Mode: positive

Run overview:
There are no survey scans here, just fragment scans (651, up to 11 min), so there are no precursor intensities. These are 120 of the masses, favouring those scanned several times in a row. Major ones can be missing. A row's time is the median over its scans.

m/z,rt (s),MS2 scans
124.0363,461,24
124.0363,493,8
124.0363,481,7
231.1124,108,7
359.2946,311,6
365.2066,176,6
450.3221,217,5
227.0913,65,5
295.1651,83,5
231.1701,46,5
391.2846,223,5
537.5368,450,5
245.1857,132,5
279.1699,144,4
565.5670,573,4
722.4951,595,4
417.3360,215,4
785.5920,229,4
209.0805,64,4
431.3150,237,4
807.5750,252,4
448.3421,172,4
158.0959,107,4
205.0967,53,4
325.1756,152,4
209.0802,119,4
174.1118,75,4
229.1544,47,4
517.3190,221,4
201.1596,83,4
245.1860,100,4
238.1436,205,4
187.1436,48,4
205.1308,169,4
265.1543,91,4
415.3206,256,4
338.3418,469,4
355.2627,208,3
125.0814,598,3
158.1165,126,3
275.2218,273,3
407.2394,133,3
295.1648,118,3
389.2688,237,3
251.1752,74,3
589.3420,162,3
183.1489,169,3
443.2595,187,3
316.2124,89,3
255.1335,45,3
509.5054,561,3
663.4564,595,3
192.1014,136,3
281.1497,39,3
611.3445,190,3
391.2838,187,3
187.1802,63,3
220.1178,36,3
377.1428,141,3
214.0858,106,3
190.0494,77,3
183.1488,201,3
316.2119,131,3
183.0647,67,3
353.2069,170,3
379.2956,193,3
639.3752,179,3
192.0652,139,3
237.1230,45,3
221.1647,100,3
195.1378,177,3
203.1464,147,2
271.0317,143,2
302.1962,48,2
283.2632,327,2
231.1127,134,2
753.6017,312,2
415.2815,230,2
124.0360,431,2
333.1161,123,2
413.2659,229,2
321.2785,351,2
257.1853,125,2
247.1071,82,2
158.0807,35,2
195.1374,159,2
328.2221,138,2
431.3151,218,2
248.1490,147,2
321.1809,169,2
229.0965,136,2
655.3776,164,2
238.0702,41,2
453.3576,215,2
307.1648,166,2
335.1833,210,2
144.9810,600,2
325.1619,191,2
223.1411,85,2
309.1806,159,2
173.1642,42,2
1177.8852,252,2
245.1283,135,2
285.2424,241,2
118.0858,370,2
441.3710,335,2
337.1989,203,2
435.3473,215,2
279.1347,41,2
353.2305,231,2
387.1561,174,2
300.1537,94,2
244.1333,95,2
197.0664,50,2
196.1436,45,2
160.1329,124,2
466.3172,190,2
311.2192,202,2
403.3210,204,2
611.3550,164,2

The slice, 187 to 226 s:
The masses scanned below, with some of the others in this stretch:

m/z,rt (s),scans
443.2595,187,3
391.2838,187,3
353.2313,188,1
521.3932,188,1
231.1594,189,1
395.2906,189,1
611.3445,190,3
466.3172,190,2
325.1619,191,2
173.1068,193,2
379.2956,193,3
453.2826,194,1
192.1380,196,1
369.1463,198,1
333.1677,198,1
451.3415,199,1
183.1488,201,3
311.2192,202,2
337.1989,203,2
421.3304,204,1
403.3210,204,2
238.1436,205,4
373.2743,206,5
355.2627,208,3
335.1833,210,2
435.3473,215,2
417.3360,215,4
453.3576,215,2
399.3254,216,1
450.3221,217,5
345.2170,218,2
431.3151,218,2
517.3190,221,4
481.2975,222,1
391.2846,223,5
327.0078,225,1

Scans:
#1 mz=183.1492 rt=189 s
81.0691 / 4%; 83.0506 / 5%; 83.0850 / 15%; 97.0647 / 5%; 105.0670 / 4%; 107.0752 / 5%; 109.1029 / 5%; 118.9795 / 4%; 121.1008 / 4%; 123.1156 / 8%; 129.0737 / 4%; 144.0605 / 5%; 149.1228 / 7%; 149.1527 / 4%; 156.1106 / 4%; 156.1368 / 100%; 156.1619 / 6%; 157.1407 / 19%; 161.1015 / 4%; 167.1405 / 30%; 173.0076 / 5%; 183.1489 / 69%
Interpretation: Ion formula C10H19N2O+; adduct and structure open. This scan alone may not settle the call.

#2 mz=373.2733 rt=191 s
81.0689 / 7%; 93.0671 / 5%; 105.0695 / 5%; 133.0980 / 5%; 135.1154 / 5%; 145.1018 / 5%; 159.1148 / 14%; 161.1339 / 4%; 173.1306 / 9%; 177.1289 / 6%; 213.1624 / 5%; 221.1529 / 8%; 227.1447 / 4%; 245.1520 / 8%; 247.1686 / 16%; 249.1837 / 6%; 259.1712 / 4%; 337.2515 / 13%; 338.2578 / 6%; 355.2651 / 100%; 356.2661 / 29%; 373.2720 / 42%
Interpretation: Ion formula C24H37O3+; adduct and structure open.

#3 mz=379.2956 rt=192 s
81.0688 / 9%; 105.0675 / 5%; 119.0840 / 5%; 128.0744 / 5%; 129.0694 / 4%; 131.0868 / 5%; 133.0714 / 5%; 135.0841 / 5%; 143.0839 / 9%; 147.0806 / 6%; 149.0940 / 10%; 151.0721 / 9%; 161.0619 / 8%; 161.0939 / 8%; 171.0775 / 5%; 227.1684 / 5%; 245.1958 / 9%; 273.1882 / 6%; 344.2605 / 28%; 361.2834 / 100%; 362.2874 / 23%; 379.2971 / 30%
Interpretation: Best ion formula, uncertain: C22H39N2O3+. This scan alone may not settle the call. Estimated probability 0.72.
Peak assignments: 81.0688: C6H9+; 129.0694: C10H9+; 147.0806: C10H11O+; 361.2834: C22H37N2O2+; 379.2971: C22H39N2O3+ (precursor)

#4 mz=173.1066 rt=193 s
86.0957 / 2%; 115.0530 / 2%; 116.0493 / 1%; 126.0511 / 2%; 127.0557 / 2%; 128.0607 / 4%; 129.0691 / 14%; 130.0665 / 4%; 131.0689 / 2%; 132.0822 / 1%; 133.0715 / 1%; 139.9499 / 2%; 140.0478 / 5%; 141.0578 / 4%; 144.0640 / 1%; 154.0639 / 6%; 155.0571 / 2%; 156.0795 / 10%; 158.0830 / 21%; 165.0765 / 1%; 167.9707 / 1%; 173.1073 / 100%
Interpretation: Best ion formula, uncertain: C11H13N2+. Estimated probability 0.88.
Peak assignments: 115.0530: C9H7+; 116.0493: C8H6N+; 129.0691: C10H9+; 141.0578: C10H7N+•; 156.0795: C11H10N+; 158.0830: C10H10N2+•; 173.1073: C11H13N2+ (precursor)

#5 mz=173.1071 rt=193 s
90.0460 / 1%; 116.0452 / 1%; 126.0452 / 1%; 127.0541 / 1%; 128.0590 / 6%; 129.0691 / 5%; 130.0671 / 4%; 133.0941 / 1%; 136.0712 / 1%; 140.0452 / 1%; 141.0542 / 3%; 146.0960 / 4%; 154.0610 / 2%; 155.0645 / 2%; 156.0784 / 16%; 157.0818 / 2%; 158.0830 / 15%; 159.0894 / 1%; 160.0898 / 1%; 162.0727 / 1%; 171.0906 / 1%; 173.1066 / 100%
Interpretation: Ion formula C11H13N2+; adduct and structure open.

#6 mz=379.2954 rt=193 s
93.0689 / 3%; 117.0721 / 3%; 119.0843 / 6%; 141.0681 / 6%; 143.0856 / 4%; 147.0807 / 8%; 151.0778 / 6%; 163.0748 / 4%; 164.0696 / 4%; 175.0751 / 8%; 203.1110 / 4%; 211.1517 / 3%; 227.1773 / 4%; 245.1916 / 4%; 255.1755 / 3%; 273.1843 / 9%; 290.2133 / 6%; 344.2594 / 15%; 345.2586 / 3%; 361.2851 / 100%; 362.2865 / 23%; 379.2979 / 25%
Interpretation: Likely formula C22H38N2O3 ([M+H]+, ion C22H39N2O3+). Estimated probability 0.78.
Peak assignments: 119.0843: C9H11+; 147.0807: C10H11O+; 163.0748: C10H11O2+; 175.0751: C11H11O2+; 344.2594: C22H34NO2+; 361.2851: C22H37N2O2+; 379.2979: C22H39N2O3+ (precursor)

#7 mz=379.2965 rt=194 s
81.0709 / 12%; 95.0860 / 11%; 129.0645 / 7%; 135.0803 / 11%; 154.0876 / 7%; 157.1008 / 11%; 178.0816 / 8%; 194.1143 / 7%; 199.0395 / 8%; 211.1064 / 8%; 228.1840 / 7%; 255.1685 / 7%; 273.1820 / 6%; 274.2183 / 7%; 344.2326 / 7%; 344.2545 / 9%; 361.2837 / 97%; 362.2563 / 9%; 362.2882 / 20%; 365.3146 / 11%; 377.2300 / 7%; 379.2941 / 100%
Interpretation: Best ion formula, uncertain: C22H39N2O3+. This scan alone may not settle the call. Estimated probability 0.72.
Peak assignments: 95.0860: C7H11+; 135.0803: C9H11O+; 157.1008: C12H13+; 211.1064: C10H15N2O3+; 255.1685: C13H23N2O3+; 361.2837: C22H37N2O2+; 379.2941: C22H39N2O3+ (precursor)

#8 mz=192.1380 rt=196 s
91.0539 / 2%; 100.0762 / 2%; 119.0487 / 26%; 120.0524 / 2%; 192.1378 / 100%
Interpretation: Ion formula C12H18NO+; adduct and structure open. Estimated probability 1.00. Likely class: Benzene and substituted derivatives.
Peak assignments: 91.0539: C7H7+; 100.0762: C5H10NO+; 119.0487: C8H7O+; 192.1378: C12H18NO+ (precursor)

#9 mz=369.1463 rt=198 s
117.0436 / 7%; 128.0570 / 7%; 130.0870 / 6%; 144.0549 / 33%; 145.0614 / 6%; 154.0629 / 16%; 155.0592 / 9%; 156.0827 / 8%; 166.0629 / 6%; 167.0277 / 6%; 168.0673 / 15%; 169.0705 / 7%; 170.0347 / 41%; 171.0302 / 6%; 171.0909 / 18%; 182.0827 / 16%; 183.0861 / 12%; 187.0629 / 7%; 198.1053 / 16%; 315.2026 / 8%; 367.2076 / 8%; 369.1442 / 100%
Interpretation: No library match. Formula: undetermined. By mass alone: 171.0909 C11H11N2+, 144.0549 C8H6N3+.

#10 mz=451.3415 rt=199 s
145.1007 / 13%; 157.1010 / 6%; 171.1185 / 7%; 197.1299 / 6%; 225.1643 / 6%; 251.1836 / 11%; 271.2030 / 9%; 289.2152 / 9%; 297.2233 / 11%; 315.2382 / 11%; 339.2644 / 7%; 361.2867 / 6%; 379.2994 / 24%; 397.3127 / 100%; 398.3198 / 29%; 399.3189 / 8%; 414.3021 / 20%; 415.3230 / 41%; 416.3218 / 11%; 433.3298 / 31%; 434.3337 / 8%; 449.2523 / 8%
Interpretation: Best ion formula, uncertain: C27H47O5+. This scan alone may not settle the call.

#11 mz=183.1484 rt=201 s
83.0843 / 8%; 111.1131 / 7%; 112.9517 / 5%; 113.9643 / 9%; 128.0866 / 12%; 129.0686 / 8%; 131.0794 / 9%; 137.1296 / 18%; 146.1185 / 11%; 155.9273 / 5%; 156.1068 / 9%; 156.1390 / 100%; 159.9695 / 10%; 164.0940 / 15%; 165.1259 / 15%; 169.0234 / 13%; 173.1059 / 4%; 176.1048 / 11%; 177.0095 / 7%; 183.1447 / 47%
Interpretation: Best ion formula, uncertain: C10H19N2O+. The call may need more than this one scan.

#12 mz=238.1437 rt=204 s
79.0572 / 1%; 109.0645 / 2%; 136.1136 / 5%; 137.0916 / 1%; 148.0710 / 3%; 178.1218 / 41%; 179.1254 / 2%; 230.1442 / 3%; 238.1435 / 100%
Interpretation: Likely formula C13H19NO3 ([M+H]+, ion C13H20NO3+). This scan alone may not settle the call. Estimated probability 0.83.
Peak assignments: 109.0645: C7H9O+; 178.1218: C11H16NO+; 238.1435: C13H20NO3+ (precursor)

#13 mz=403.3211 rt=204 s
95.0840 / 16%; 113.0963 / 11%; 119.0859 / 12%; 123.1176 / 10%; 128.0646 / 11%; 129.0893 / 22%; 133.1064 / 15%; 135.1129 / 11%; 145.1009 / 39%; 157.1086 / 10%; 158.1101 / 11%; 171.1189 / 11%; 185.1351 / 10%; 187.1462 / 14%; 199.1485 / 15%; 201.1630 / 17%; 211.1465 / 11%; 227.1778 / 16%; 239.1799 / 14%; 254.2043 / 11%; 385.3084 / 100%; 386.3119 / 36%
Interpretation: Ion formula C26H43O3+; adduct and structure open.

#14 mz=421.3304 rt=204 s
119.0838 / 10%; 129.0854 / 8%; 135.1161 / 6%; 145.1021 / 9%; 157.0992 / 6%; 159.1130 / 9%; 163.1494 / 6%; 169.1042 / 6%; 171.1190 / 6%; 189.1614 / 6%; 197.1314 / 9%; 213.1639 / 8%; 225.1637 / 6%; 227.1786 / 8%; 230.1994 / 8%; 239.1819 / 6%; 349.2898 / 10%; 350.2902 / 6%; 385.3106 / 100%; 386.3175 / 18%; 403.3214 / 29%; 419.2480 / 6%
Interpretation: Ion formula C26H45O4+; adduct and structure open. Estimated probability 0.98. Likely class: Steroids and steroid derivatives.
Structure candidates for C26H44O4 [M+H]+, most likely first: Obeticholic acid, CCC1C(O)C2C3CCC(C(C)CCC(=O)O)C3(C)CCC2C2(C)CCC(O)CC12 (26%); COC(=O)CCC(C)C1CCC2C3C(CCC12C)C1(C)CCC(O)CC1CC3(C)O (13%); CCC1(O)CC2CC(O)CCC2(C)C2CCC3(C)C(C(C)CCC(=O)O)CCC3C21 (12%); CCOC(=O)CCC(C)C1CCC2C3C(O)CC4CC(O)CCC4(C)C3CCC12C (10%); other (39%)
Peak assignments: 135.1161: C10H15+; 197.1314: C15H17+; 213.1639: C16H21+; 225.1637: C17H21+; 227.1786: C17H23+; 349.2898: C26H37+; 385.3106: C26H41O2+; 386.3175: C26H42O2+•; 403.3214: C26H43O3+

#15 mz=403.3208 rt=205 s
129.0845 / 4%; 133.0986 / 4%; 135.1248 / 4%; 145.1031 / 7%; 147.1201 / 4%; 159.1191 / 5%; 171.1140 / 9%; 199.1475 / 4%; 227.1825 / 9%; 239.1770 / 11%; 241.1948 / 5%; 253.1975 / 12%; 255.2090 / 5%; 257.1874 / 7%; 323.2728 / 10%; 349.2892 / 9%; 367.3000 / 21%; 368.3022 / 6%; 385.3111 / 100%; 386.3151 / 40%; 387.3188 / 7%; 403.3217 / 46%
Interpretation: Tentatively CC(CCC(O)CCO)C1CCC2C3C(O)CC4CC(O)CCC4(C)C3CC(O)C12C or a related isomer (C26H46O5, [M+H-2H2O]+). Estimated probability 0.64. Likely class: Steroids and steroid derivatives.
Peak assignments: 199.1475: C15H19+; 241.1948: C18H25+; 255.2090: C19H27+; 323.2728: C24H35+; 349.2892: C26H37+; 367.3000: C26H39O+; 385.3111: C26H41O2+; 403.3217: C26H43O3+ (precursor)

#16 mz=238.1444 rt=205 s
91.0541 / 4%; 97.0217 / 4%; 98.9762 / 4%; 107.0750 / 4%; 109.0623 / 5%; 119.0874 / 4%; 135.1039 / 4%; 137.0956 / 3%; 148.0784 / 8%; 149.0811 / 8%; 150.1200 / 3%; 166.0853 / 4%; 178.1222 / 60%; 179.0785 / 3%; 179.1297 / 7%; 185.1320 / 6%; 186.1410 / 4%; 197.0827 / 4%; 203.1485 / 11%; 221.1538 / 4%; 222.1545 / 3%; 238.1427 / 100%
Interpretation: Likely formula C13H19NO3 ([M+H]+, ion C13H20NO3+). This scan alone may not settle the call. Estimated probability 0.83.
Peak assignments: 91.0541: C7H7+; 137.0956: C9H13O+; 166.0853: C9H12NO2+; 178.1222: C11H16NO+; 179.1297: C11H17NO+•; 238.1427: C13H20NO3+ (precursor)

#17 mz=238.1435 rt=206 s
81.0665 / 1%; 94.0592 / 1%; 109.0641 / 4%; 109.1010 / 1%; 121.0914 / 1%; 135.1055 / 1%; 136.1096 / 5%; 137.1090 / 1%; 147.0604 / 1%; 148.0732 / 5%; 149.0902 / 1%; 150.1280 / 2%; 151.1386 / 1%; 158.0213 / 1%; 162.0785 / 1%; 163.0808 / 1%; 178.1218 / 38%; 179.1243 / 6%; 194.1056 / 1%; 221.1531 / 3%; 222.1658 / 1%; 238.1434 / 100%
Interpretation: Likely formula C13H19NO3 ([M+H]+, ion C13H20NO3+). This scan alone may not settle the call. Estimated probability 0.79.
Peak assignments: 109.0641: C7H9O+; 150.1280: C10H16N+; 178.1218: C11H16NO+; 238.1434: C13H20NO3+ (precursor)

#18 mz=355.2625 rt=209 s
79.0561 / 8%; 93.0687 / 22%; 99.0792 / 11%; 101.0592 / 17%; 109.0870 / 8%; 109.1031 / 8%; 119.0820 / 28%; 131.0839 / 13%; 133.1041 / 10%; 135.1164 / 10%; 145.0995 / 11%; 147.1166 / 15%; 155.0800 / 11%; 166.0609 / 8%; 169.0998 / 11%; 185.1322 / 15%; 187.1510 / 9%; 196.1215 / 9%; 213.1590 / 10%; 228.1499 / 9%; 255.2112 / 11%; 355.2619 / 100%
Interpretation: Best ion formula, uncertain: C24H35O2+.

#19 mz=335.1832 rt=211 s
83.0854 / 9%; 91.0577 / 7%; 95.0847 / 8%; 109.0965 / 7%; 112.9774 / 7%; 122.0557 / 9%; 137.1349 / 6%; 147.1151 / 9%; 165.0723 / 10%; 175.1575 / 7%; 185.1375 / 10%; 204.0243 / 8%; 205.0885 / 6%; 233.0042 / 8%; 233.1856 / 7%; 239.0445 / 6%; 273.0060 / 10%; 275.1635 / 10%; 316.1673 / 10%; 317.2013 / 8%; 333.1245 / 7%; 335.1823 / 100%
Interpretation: Best ion formula, uncertain: C17H28NaO5+. The call may need more than this one scan.

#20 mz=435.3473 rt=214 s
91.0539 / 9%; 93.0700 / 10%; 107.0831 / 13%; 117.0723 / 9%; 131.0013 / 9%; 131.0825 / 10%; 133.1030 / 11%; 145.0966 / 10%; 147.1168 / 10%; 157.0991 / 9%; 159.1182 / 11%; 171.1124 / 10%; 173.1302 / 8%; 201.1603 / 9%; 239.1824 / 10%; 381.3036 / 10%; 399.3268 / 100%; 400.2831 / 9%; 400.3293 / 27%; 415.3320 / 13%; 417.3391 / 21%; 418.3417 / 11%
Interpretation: Ion formula C27H47O4+; adduct and structure open. Estimated probability 0.99. Likely class: Steroids and steroid derivatives.
Peak assignments: 91.0539: C7H7+; 93.0700: C7H9+; 147.1168: C11H15+; 399.3268: C27H43O2+; 418.3417: C27H46O3+•

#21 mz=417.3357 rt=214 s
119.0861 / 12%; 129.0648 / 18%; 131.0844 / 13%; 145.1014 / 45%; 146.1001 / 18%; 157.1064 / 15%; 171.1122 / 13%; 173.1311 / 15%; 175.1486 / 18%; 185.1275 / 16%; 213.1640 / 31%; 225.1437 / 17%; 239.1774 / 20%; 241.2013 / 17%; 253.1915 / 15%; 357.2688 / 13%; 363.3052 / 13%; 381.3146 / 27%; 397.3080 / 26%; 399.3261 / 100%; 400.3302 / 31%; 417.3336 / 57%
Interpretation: Ion formula C27H45O3+; adduct and structure open. Possibly formed in the source.

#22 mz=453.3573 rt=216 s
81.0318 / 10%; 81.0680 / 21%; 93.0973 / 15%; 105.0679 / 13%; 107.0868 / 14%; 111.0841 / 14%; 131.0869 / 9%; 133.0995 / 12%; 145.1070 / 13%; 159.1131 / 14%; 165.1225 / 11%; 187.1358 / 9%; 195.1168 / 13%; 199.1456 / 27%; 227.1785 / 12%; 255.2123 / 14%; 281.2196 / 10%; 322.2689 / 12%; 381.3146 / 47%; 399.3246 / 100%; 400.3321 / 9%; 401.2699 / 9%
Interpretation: Likely formula C27H48O5 ([M+H]+, ion C27H49O5+).

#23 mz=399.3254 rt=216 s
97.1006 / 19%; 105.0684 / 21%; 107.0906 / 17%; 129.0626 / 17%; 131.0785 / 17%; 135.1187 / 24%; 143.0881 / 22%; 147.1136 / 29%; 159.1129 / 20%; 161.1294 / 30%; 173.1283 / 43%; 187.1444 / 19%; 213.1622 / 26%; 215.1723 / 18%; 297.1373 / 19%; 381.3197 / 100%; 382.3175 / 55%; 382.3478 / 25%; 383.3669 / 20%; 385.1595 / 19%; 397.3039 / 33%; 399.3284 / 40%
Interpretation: Ion formula C27H43O2+; adduct and structure open. Some main peaks are unassigned, so the spectrum may be mixed.

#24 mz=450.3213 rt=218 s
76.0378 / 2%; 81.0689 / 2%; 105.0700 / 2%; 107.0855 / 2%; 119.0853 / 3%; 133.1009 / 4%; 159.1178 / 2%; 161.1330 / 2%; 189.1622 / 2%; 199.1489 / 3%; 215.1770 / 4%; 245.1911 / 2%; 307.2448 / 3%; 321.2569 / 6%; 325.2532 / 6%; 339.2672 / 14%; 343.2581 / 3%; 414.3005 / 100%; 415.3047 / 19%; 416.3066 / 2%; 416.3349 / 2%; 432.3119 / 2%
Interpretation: Glycoursodeoxycholic acid, CC(CCC(=O)NCC(=O)O)C1CCC2C3C(O)CC4CC(O)CCC4(C)C3CCC12C or a close isomer (C26H43NO5, [M+H]+). Estimated probability 0.95. Likely class: Steroids and steroid derivatives.
Peak assignments: 321.2569: C24H33+; 325.2532: C23H33O+; 339.2672: C24H35O+; 414.3005: C26H40NO3+

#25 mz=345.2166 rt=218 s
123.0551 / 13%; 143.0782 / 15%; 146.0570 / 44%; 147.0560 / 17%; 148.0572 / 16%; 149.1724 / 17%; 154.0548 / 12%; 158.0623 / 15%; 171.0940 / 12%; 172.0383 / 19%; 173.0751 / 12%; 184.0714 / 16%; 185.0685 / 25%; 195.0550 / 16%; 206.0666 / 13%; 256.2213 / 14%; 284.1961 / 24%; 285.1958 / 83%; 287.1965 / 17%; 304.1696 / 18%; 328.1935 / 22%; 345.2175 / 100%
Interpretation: Best ion formula, uncertain: C20H29N2O3+. This scan alone may not settle the call. Some main peaks are unassigned, so the spectrum may be mixed.

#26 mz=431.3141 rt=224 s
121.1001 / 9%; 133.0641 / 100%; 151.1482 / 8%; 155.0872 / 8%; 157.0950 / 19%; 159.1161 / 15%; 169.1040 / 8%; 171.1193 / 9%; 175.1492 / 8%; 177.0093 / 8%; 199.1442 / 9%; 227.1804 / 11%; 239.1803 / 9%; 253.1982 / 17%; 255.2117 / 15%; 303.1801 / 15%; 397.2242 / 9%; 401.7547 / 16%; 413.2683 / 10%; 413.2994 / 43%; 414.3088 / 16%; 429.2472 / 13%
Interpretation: Best ion formula, uncertain: C27H43O4+.

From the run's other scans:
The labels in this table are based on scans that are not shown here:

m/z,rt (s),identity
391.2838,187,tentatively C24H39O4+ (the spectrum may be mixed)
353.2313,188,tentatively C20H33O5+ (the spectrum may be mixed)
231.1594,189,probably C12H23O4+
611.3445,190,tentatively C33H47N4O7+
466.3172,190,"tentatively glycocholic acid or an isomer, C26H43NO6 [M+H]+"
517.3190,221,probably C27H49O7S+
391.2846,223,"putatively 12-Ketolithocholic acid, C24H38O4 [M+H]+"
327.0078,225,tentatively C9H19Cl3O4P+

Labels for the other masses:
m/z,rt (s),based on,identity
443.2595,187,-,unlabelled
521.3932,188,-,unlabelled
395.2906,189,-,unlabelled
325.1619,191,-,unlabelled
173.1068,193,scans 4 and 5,tentatively C11H13N2+
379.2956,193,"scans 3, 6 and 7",probably C22H38N2O3 [M+H]+
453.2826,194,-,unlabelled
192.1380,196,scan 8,C12H18NO+
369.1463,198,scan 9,unlabelled
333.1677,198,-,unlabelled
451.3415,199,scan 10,tentatively C27H47O5+
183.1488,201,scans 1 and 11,probably C10H19N2O+
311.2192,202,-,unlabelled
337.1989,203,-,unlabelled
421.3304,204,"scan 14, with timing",probably [M+H-H2O]+ of the molecule that gives 403.3210 (C26H46O5)
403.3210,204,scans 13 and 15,"tentatively CC(CCC(O)CCO)C1CCC2C3C(O)CC4CC(O)CCC4(C)C3CC(O)C12C or an isomer, C26H46O5 [M+H-2H2O]+"
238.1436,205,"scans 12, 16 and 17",probably C13H19NO3 [M+H]+
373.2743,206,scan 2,probably C24H37O3+
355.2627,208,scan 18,tentatively C24H35O2+
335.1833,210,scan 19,tentatively C17H28NaO5+
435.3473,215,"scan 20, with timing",probably [M+H-H2O]+ of the molecule that gives 453.3576 (C27H48O5)
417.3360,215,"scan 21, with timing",probably [M+H-2H2O]+ of the molecule that gives 453.3576 (C27H48O5)
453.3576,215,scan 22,probably C27H48O5 [M+H]+
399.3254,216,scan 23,probably C27H43O2+ (the spectrum may be mixed)
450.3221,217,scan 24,"Glycoursodeoxycholic acid or an isomer, C26H43NO5 [M+H]+"
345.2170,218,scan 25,tentatively C20H29N2O3+ (the spectrum may be mixed)
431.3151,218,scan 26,tentatively C27H43O4+
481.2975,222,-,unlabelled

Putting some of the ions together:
- At 204 s, 2 masses probably come from one molecule, tentatively CC(CCC(O)CCO)C1CCC2C3C(O)CC4CC(O)CCC4(C)C3CC(O)C12C or an isomer (C26H46O5): 403.3210 [M+H-2H2O]+ and 421.3304 [M+H-H2O]+.
- At 215 s, 3 masses probably come from one molecule, C27H48O5: 453.3576 [M+H]+, 435.3473 [M+H-H2O]+ and 417.3360 [M+H-2H2O]+.